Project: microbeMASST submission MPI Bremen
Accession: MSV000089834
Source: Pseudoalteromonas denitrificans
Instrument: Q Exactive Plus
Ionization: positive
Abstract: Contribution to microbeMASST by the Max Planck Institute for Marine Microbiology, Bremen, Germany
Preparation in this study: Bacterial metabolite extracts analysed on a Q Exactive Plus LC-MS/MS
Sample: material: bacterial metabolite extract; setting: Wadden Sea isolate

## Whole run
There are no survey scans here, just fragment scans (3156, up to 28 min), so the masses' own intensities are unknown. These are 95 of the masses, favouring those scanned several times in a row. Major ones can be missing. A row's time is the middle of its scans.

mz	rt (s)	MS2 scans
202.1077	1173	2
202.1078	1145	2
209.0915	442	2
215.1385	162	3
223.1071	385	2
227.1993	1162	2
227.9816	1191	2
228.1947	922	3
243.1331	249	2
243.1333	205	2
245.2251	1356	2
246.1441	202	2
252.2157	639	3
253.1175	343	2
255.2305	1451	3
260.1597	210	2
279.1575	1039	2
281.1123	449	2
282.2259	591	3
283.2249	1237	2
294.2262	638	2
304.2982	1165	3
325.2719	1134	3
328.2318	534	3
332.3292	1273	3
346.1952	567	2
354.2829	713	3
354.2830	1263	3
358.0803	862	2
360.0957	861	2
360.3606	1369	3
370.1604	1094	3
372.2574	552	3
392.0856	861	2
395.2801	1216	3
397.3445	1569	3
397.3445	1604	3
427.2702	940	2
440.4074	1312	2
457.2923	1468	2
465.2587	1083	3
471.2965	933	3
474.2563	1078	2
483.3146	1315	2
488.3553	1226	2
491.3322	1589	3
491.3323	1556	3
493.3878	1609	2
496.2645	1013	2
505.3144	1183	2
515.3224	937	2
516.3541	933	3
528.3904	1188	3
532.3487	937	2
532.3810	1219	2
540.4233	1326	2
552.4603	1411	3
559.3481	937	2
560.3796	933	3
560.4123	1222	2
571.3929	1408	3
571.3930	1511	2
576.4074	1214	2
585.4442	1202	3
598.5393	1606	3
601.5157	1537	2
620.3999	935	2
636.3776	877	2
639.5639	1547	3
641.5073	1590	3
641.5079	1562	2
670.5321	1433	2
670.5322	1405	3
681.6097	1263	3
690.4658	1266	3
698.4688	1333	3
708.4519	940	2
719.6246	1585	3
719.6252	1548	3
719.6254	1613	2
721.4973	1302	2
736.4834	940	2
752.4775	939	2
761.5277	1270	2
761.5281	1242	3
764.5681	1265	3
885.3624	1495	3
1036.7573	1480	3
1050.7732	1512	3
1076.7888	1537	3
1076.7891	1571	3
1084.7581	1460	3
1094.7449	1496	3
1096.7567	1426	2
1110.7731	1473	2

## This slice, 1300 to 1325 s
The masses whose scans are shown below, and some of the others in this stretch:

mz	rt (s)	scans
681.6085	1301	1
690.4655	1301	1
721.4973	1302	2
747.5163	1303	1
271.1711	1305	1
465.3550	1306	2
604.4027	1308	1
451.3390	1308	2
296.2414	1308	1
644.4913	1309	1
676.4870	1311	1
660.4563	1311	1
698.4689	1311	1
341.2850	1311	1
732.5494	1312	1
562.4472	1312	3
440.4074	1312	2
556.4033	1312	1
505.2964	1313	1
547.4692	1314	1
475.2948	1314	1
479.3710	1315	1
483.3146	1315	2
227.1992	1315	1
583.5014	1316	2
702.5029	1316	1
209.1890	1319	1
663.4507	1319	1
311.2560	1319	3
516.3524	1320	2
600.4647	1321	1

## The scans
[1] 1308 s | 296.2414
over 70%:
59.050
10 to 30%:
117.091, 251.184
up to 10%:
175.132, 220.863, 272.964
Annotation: C14H34NO5+; most likely C14H30O5 as [M+NH4]+. No structure assigned. (p = 0.71).
Candidates for C14H30O5 [M+NH4]+, with the chance of each:
  CCOCC(C)OCC(C)OCC(C)OCC(C)O (0.27)
  2-[2-[2-(2-ethoxypropoxy)propoxy]propoxy]propan-1-ol, CCOC(C)COC(C)COC(C)COC(C)CO (0.08)
  CCOCCCOCCCOCCCOCCCO (in silico) (0.03)
  something else (0.62)
Peak formulas, by exact mass:
  59.050: C3H7O+
  117.091: C6H13O2+
  251.184: C12H27O5+ loss of C2H7N

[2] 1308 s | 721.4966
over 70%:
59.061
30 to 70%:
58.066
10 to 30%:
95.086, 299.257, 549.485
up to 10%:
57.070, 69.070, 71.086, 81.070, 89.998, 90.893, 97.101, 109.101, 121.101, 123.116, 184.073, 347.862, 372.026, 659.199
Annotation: Tentative composition C38H74O10P+. Much of the strong signal is not assigned to this ion.

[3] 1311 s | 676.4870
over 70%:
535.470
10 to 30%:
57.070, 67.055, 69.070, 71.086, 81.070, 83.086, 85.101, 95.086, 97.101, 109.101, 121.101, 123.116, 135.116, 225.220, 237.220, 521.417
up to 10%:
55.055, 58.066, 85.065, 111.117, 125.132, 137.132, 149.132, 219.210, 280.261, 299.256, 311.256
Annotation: [M+H]+ of PE 31:1, C36H70NO8P (rule-based lipid annotation). Sum composition; the individual chains are not resolved.
Peak formulas, by exact mass:
  57.070: C4H9+
  67.055: C5H7+
  69.070: C5H9+
  71.086: C5H11+
  81.070: C6H9+
  83.086: C6H11+
  85.101: C6H13+
  95.086: C7H11+
  97.101: C7H13+
  109.101: C8H13+
  111.117: C8H15+
  121.101: C9H13+
  123.116: C9H15+
  135.116: C10H15+
  137.132: C10H17+
  149.132: C11H17+
  219.210: C16H27+
  225.220: C15H29O+
  237.220: C16H29O+
  521.417: C32H57O5+
  535.470: C34H63O4+

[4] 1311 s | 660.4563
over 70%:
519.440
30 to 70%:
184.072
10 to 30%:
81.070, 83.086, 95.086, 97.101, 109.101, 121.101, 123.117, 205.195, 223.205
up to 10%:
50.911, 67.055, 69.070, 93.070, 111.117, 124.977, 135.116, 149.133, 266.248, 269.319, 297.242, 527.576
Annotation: The ion is C35H67NO8P+. (p = 1.00). Likely class: Glycerophospholipids.
Peak formulas, by exact mass:
  67.055: C5H7+
  69.070: C5H9+
  81.070: C6H9+
  83.086: C6H11+
  93.070: C7H9+
  95.086: C7H11+
  97.101: C7H13+
  109.101: C8H13+
  111.117: C8H15+
  121.101: C9H13+
  123.117: C9H15+
  135.116: C10H15+
  149.133: C11H17+
  184.072: C5H15NO4P+
  205.195: C15H25+
  223.205: C15H27O+
  266.248: C17H32NO+
  269.319: C19H41+
  297.242: C18H33O3+
  519.440: C33H59O4+

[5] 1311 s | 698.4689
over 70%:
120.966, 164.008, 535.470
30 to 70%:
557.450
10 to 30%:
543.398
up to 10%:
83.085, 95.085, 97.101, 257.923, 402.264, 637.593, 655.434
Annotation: Lipid PE 31:1 (C36H70NO8P, [M+Na]+); chains and positions are not fixed. This ion alone may not settle the call. (p = 0.92).
Peak formulas, by exact mass:
  83.085: C6H11+
  95.085: C7H11+
  97.101: C7H13+
  164.008: C2H8NNaO4P+

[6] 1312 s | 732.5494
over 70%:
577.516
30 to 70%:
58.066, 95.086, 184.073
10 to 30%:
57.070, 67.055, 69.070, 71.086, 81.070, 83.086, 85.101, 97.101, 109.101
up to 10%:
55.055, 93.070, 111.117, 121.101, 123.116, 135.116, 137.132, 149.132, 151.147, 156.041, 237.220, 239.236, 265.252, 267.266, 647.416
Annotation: C40H79NO8P+; most likely C40H78NO8P as [M+H]+. No structure assigned. (p = 0.99). Likely class: Glycerophospholipids.
Candidates for C40H78NO8P [M+H]+, with the chance of each:
  PE-NMe(18:0/16:1(9Z)), CCCCCCC=CCCCCCCCC(=O)OC(COC(=O)CCCCCCCCCCCCCCCCC)COP(=O)(O)OCCNC (0.19)
  PE-NMe(16:1(9Z)/18:0), CCCCCCC=CCCCCCCCC(=O)OCC(COP(=O)(O)OCCNC)OC(=O)CCCCCCCCCCCCCCCCC (0.16)
  something else (0.65)
Peak formulas, by exact mass:
  57.070: C4H9+
  58.066: C3H8N+
  67.055: C5H7+
  69.070: C5H9+
  71.086: C5H11+
  81.070: C6H9+
  83.086: C6H11+
  85.101: C6H13+
  95.086: C7H11+
  97.101: C7H13+
  109.101: C8H13+
  111.117: C8H15+
  121.101: C9H13+
  123.116: C9H15+
  135.116: C10H15+
  137.132: C10H17+
  149.132: C11H17+
  184.073: C5H15NO4P+
  237.220: C16H29O+
  239.236: C16H31O+
  265.252: C18H33O+
  577.516: C37H69O4+

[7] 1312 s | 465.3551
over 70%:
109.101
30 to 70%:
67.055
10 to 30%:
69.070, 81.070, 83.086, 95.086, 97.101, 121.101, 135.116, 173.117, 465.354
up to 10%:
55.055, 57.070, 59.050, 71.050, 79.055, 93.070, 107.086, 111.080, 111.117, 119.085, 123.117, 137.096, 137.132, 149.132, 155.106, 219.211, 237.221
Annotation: The ion is C28H49O5+. May be an in-source fragment. (p = 0.97).
Peak formulas, by exact mass:
  55.055: C4H7+
  57.070: C4H9+
  67.055: C5H7+
  69.070: C5H9+
  71.050: C4H7O+
  81.070: C6H9+
  83.086: C6H11+
  93.070: C7H9+
  95.086: C7H11+
  97.101: C7H13+
  107.086: C8H11+
  109.101: C8H13+
  111.080: C7H11O+
  111.117: C8H15+
  119.085: C9H11+
  121.101: C9H13+
  123.117: C9H15+
  135.116: C10H15+
  137.132: C10H17+
  149.132: C11H17+
  155.106: C9H15O2+
  173.117: C9H17O3+
  219.211: C16H27+
  237.221: C16H29O+
  465.354: C28H49O5+ (precursor)

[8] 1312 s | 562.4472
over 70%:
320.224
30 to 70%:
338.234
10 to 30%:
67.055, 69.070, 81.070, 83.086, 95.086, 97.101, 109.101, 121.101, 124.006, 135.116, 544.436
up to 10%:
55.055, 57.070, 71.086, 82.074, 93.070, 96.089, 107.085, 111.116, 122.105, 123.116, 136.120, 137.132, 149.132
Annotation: C31H64NO5S+; most likely C31H63NO5S as [M+H]+. No structure assigned. (p = 0.98). Likely class: Fatty Acyls.
Peak formulas, by exact mass:
  55.055: C4H7+
  57.070: C4H9+
  67.055: C5H7+
  69.070: C5H9+
  71.086: C5H11+
  81.070: C6H9+
  83.086: C6H11+
  93.070: C7H9+
  95.086: C7H11+
  97.101: C7H13+
  109.101: C8H13+
  111.116: C8H15+
  121.101: C9H13+
  123.116: C9H15+
  124.006: C2H6NO3S+
  135.116: C10H15+
  137.132: C10H17+
  149.132: C11H17+
  320.224: C16H34NO3S+
  338.234: C16H36NO4S+
  544.436: C31H62NO4S+ loss of H2O

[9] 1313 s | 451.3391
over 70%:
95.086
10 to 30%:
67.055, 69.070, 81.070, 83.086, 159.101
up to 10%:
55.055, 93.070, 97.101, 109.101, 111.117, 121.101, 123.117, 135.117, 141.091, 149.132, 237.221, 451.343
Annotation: The ion is C27H47O5+. May be an in-source fragment. (p = 0.96).
Peak formulas, by exact mass:
  67.055: C5H7+
  69.070: C5H9+
  81.070: C6H9+
  83.086: C6H11+
  95.086: C7H11+
  97.101: C7H13+
  109.101: C8H13+
  121.101: C9H13+
  123.117: C9H15+
  135.117: C10H15+
  141.091: C8H13O2+
  159.101: C8H15O3+
  451.343: C27H47O5+ (precursor)

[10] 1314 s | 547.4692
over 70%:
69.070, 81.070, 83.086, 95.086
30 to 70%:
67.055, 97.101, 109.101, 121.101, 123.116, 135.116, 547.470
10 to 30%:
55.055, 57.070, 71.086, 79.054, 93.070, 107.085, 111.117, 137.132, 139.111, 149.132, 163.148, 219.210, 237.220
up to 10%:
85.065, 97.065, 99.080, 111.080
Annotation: The ion is C35H63O4+. (p = 0.99). Likely class: Glycerolipids.
Peak formulas, by exact mass:
  55.055: C4H7+
  57.070: C4H9+
  67.055: C5H7+
  69.070: C5H9+
  71.086: C5H11+
  79.054: C6H7+
  81.070: C6H9+
  83.086: C6H11+
  85.065: C5H9O+
  93.070: C7H9+
  95.086: C7H11+
  97.065: C6H9O+
  97.101: C7H13+
  99.080: C6H11O+
  107.085: C8H11+
  109.101: C8H13+
  111.080: C7H11O+
  111.117: C8H15+
  121.101: C9H13+
  123.116: C9H15+
  135.116: C10H15+
  137.132: C10H17+
  139.111: C9H15O+
  149.132: C11H17+
  163.148: C12H19+
  219.210: C16H27+
  237.220: C16H29O+
  547.470: C35H63O4+ (precursor)

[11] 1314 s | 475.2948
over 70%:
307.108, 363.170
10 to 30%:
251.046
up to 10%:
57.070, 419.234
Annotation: [M+H]+ of C28H43O4P; best candidate, uncertain: bis(2,4-ditert-butylphenyl) hydrogen phosphate, CC(C)(C)c1ccc(OP(=O)(O)Oc2ccc(C(C)(C)C)cc2C(C)(C)C)c(C(C)(C)C)c1. (p = 0.59). Likely class: Organic phosphoric acids and derivatives.
Candidates for C28H43O4P [M+H]+, with the chance of each:
  bis(2,4-ditert-butylphenyl) hydrogen phosphate, CC(C)(C)c1ccc(OP(=O)(O)Oc2ccc(C(C)(C)C)cc2C(C)(C)C)c(C(C)(C)C)c1 (0.59)
  something else (0.41)
Peak formulas, by exact mass:
  57.070: C4H9+
  251.046: C12H12O4P+
  307.108: C16H20O4P+
  363.170: C20H28O4P+

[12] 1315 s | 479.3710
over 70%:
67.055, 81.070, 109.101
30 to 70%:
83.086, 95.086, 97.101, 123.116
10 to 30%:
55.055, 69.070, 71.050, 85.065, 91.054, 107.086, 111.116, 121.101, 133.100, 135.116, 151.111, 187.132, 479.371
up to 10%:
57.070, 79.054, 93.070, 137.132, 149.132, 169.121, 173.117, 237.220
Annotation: The ion is C29H51O5+. (p = 0.97).
Peak formulas, by exact mass:
  55.055: C4H7+
  67.055: C5H7+
  69.070: C5H9+
  71.050: C4H7O+
  79.054: C6H7+
  81.070: C6H9+
  83.086: C6H11+
  85.065: C5H9O+
  91.054: C7H7+
  93.070: C7H9+
  95.086: C7H11+
  97.101: C7H13+
  107.086: C8H11+
  109.101: C8H13+
  111.116: C8H15+
  121.101: C9H13+
  123.116: C9H15+
  133.100: C10H13+
  135.116: C10H15+
  137.132: C10H17+
  149.132: C11H17+
  151.111: C10H15O+
  169.121: C10H17O2+
  173.117: C9H17O3+
  187.132: C10H19O3+
  479.371: C29H51O5+ (precursor)

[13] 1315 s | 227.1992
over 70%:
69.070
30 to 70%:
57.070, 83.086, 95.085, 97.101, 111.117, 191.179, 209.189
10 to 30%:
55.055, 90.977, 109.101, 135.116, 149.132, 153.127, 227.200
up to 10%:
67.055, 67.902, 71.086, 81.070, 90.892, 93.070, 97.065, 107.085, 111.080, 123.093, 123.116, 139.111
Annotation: The ion is C14H27O2+. (p = 1.00).
Peak formulas, by exact mass:
  55.055: C4H7+
  57.070: C4H9+
  67.055: C5H7+
  69.070: C5H9+
  71.086: C5H11+
  81.070: C6H9+
  83.086: C6H11+
  93.070: C7H9+
  95.085: C7H11+
  97.065: C6H9O+
  97.101: C7H13+
  107.085: C8H11+
  109.101: C8H13+
  111.080: C7H11O+
  111.117: C8H15+
  123.116: C9H15+
  139.111: C9H15O+ loss of C5H12O
  149.132: C11H17+
  153.127: C10H17O+ loss of C4H10O
  191.179: C14H23+ loss of 2 H2O
  209.189: C14H25O+ loss of H2O
  227.200: C14H27O2+ (precursor)

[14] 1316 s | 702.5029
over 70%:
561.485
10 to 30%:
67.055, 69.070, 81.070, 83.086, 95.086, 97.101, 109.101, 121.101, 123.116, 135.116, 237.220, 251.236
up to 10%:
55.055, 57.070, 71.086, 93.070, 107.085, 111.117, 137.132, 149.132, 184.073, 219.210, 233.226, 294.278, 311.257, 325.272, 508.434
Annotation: The ion is C38H73NO8P+. (p = 1.00). Likely class: Glycerophospholipids.
Peak formulas, by exact mass:
  55.055: C4H7+
  57.070: C4H9+
  67.055: C5H7+
  69.070: C5H9+
  81.070: C6H9+
  83.086: C6H11+
  95.086: C7H11+
  97.101: C7H13+
  107.085: C8H11+
  109.101: C8H13+
  111.117: C8H15+
  121.101: C9H13+
  123.116: C9H15+
  135.116: C10H15+
  137.132: C10H17+
  149.132: C11H17+
  184.073: C5H15NO4P+
  219.210: C16H27+
  237.220: C16H29O+
  251.236: C17H31O+
  294.278: C19H36NO+
  508.434: C31H58NO4+
  561.485: C36H65O4+

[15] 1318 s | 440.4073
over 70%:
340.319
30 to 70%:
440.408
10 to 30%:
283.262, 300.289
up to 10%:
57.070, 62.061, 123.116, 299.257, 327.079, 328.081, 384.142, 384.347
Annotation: C27H54NO3+; most likely C27H53NO3 as [M+H]+. No structure assigned. (p = 0.94).
Candidates for C27H53NO3 [M+H]+, with the chance of each:
  CCCCCCCCCCCCCCCC(=O)OCCN1C(C)(C)CC(O)CC1(C)C (in silico) (0.20)
  something else (0.80)
Peak formulas, by exact mass:
  57.070: C4H9+
  62.061: C2H8NO+
  283.262: C18H35O2+
  300.289: C18H38NO2+
  340.319: C21H42NO2+
  440.408: C27H54NO3+ (precursor)

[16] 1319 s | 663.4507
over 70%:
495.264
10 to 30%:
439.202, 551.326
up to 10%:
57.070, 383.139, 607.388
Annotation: Putatively Tris(2,4-di-tert-butylphenyl)phosphate (C42H63O4P, [M+H]+): CC(C)(C)c1ccc(OP(=O)(Oc2ccc(C(C)(C)C)cc2C(C)(C)C)Oc2ccc(C(C)(C)C)cc2C(C)(C)C)c(C(C)(C)C)c1. (Organic acids and derivatives / Organic phosphoric acids and derivatives).
Peak formulas, by exact mass:
  383.139: C22H24O4P+
  439.202: C26H32O4P+
  495.264: C30H40O4P+
  551.326: C34H48O4P+
  607.388: C38H56O4P+ loss of C4H8

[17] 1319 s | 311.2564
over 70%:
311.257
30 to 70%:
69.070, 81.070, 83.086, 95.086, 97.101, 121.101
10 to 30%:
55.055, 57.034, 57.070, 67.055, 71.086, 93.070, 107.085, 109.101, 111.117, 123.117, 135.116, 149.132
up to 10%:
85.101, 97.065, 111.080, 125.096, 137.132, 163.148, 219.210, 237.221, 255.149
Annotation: The ion is C19H35O3+. (p = 1.00). Likely class: Glycerolipids. May be an in-source fragment.
Peak formulas, by exact mass:
  55.055: C4H7+
  57.034: C3H5O+
  57.070: C4H9+
  67.055: C5H7+
  69.070: C5H9+
  71.086: C5H11+
  81.070: C6H9+
  83.086: C6H11+
  85.101: C6H13+
  93.070: C7H9+
  95.086: C7H11+
  97.065: C6H9O+
  97.101: C7H13+
  107.085: C8H11+
  109.101: C8H13+
  111.080: C7H11O+
  111.117: C8H15+
  121.101: C9H13+
  123.117: C9H15+
  125.096: C8H13O+
  135.116: C10H15+
  137.132: C10H17+
  149.132: C11H17+
  163.148: C12H19+
  219.210: C16H27+ loss of C3H8O3
  237.221: C16H29O+ loss of C3H6O2
  311.257: C19H35O3+ (precursor)

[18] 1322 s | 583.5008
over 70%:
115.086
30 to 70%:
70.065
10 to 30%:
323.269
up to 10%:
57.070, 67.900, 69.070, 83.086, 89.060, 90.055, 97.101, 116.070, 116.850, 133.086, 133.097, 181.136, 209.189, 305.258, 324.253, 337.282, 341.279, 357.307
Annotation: Tentatively CCCCCCCCCCCCCCC(=O)OC(CCCCCC)CCCCCCC(=O)NC(CCCN)C(=O)O or a related isomer (C34H66N2O5, [M+H]+). (p = 0.52). Likely class: Carboxylic acids and derivatives.
Candidates for C34H66N2O5 [M+H]+, with the chance of each:
  CCCCCCCCCCCCCCC(=O)OC(CCCCCC)CCCCCCC(=O)NC(CCCN)C(=O)O (0.15)
  CCCCCCCCCCCC(CC(=O)NC(CCCN)C(=O)O)OC(=O)CCCCCCCCCCCC(C)C (in silico) (0.05)
  something else (0.80)
Peak formulas, by exact mass:
  70.065: C4H8N+
  115.086: C5H11N2O+
  305.258: C19H33N2O+
  323.269: C19H35N2O2+
  324.253: C19H34NO3+
  341.279: C19H37N2O3+

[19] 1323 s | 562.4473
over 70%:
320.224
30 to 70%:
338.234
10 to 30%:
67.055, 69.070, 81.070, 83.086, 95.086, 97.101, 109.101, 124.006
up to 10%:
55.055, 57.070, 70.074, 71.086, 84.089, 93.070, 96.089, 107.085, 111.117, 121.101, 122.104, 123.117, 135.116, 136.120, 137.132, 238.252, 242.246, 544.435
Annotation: C31H64NO5S+; most likely C31H63NO5S as [M+H]+. No structure assigned. (p = 0.99). Likely class: Fatty Acyls.
Peak formulas, by exact mass:
  55.055: C4H7+
  57.070: C4H9+
  67.055: C5H7+
  69.070: C5H9+
  81.070: C6H9+
  83.086: C6H11+
  95.086: C7H11+
  97.101: C7H13+
  109.101: C8H13+
  111.117: C8H15+
  121.101: C9H13+
  123.117: C9H15+
  124.006: C2H6NO3S+
  135.116: C10H15+
  137.132: C10H17+
  320.224: C16H34NO3S+
  338.234: C16H36NO4S+

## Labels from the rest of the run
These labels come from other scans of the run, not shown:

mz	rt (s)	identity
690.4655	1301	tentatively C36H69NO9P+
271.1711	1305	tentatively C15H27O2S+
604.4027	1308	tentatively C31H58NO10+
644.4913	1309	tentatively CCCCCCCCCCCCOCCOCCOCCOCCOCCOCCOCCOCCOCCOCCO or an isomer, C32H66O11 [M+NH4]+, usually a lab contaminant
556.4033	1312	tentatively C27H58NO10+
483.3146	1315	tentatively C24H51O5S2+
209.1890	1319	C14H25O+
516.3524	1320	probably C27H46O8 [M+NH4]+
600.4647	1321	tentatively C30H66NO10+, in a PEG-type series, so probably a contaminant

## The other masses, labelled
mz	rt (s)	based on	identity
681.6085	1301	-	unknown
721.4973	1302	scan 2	tentatively C38H74O10P+ (the spectrum may be mixed)
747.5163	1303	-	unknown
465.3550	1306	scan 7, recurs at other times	probably C28H49O5+ (perhaps background, or a peak's tail)
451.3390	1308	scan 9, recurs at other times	C27H47O5+ (perhaps background, or a peak's tail)
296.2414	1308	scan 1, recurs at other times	probably C14H30O5 [M+NH4]+ (perhaps background, or a peak's tail)
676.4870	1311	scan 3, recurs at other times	PE 31:1, C36H70NO8P [M+H]+ (perhaps background, or a peak's tail)
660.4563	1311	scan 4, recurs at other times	C35H67NO8P+ (perhaps background, or a peak's tail)
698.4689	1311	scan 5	likely PE 31:1, C36H70NO8P [M+Na]+
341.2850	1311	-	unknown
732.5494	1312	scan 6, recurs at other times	probably C40H78NO8P [M+H]+ (perhaps background, or a peak's tail)
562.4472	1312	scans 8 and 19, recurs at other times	probably C31H63NO5S [M+H]+ (perhaps background, or a peak's tail)
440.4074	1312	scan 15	probably C27H53NO3 [M+H]+
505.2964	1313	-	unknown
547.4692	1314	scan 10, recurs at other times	C35H63O4+ (perhaps background, or a peak's tail)
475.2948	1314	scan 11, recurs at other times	tentatively bis(2,4-ditert-butylphenyl) hydrogen phosphate, C28H43O4P [M+H]+, usually a lab contaminant (perhaps background, or a peak's tail)
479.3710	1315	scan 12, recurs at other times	C29H51O5+ (perhaps background, or a peak's tail)
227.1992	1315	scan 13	C14H27O2+
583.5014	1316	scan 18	tentatively CCCCCCCCCCCCCCC(=O)OC(CCCCCC)CCCCCCC(=O)NC(CCCN)C(=O)O or an isomer, C34H66N2O5 [M+H]+
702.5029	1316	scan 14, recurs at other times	C38H73NO8P+ (perhaps background, or a peak's tail)
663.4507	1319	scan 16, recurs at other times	putatively Tris(2,4-di-tert-butylphenyl)phosphate, C42H63O4P [M+H]+, usually a lab contaminant (perhaps background, or a peak's tail)
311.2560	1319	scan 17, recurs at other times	C19H35O3+ (perhaps background, or a peak's tail)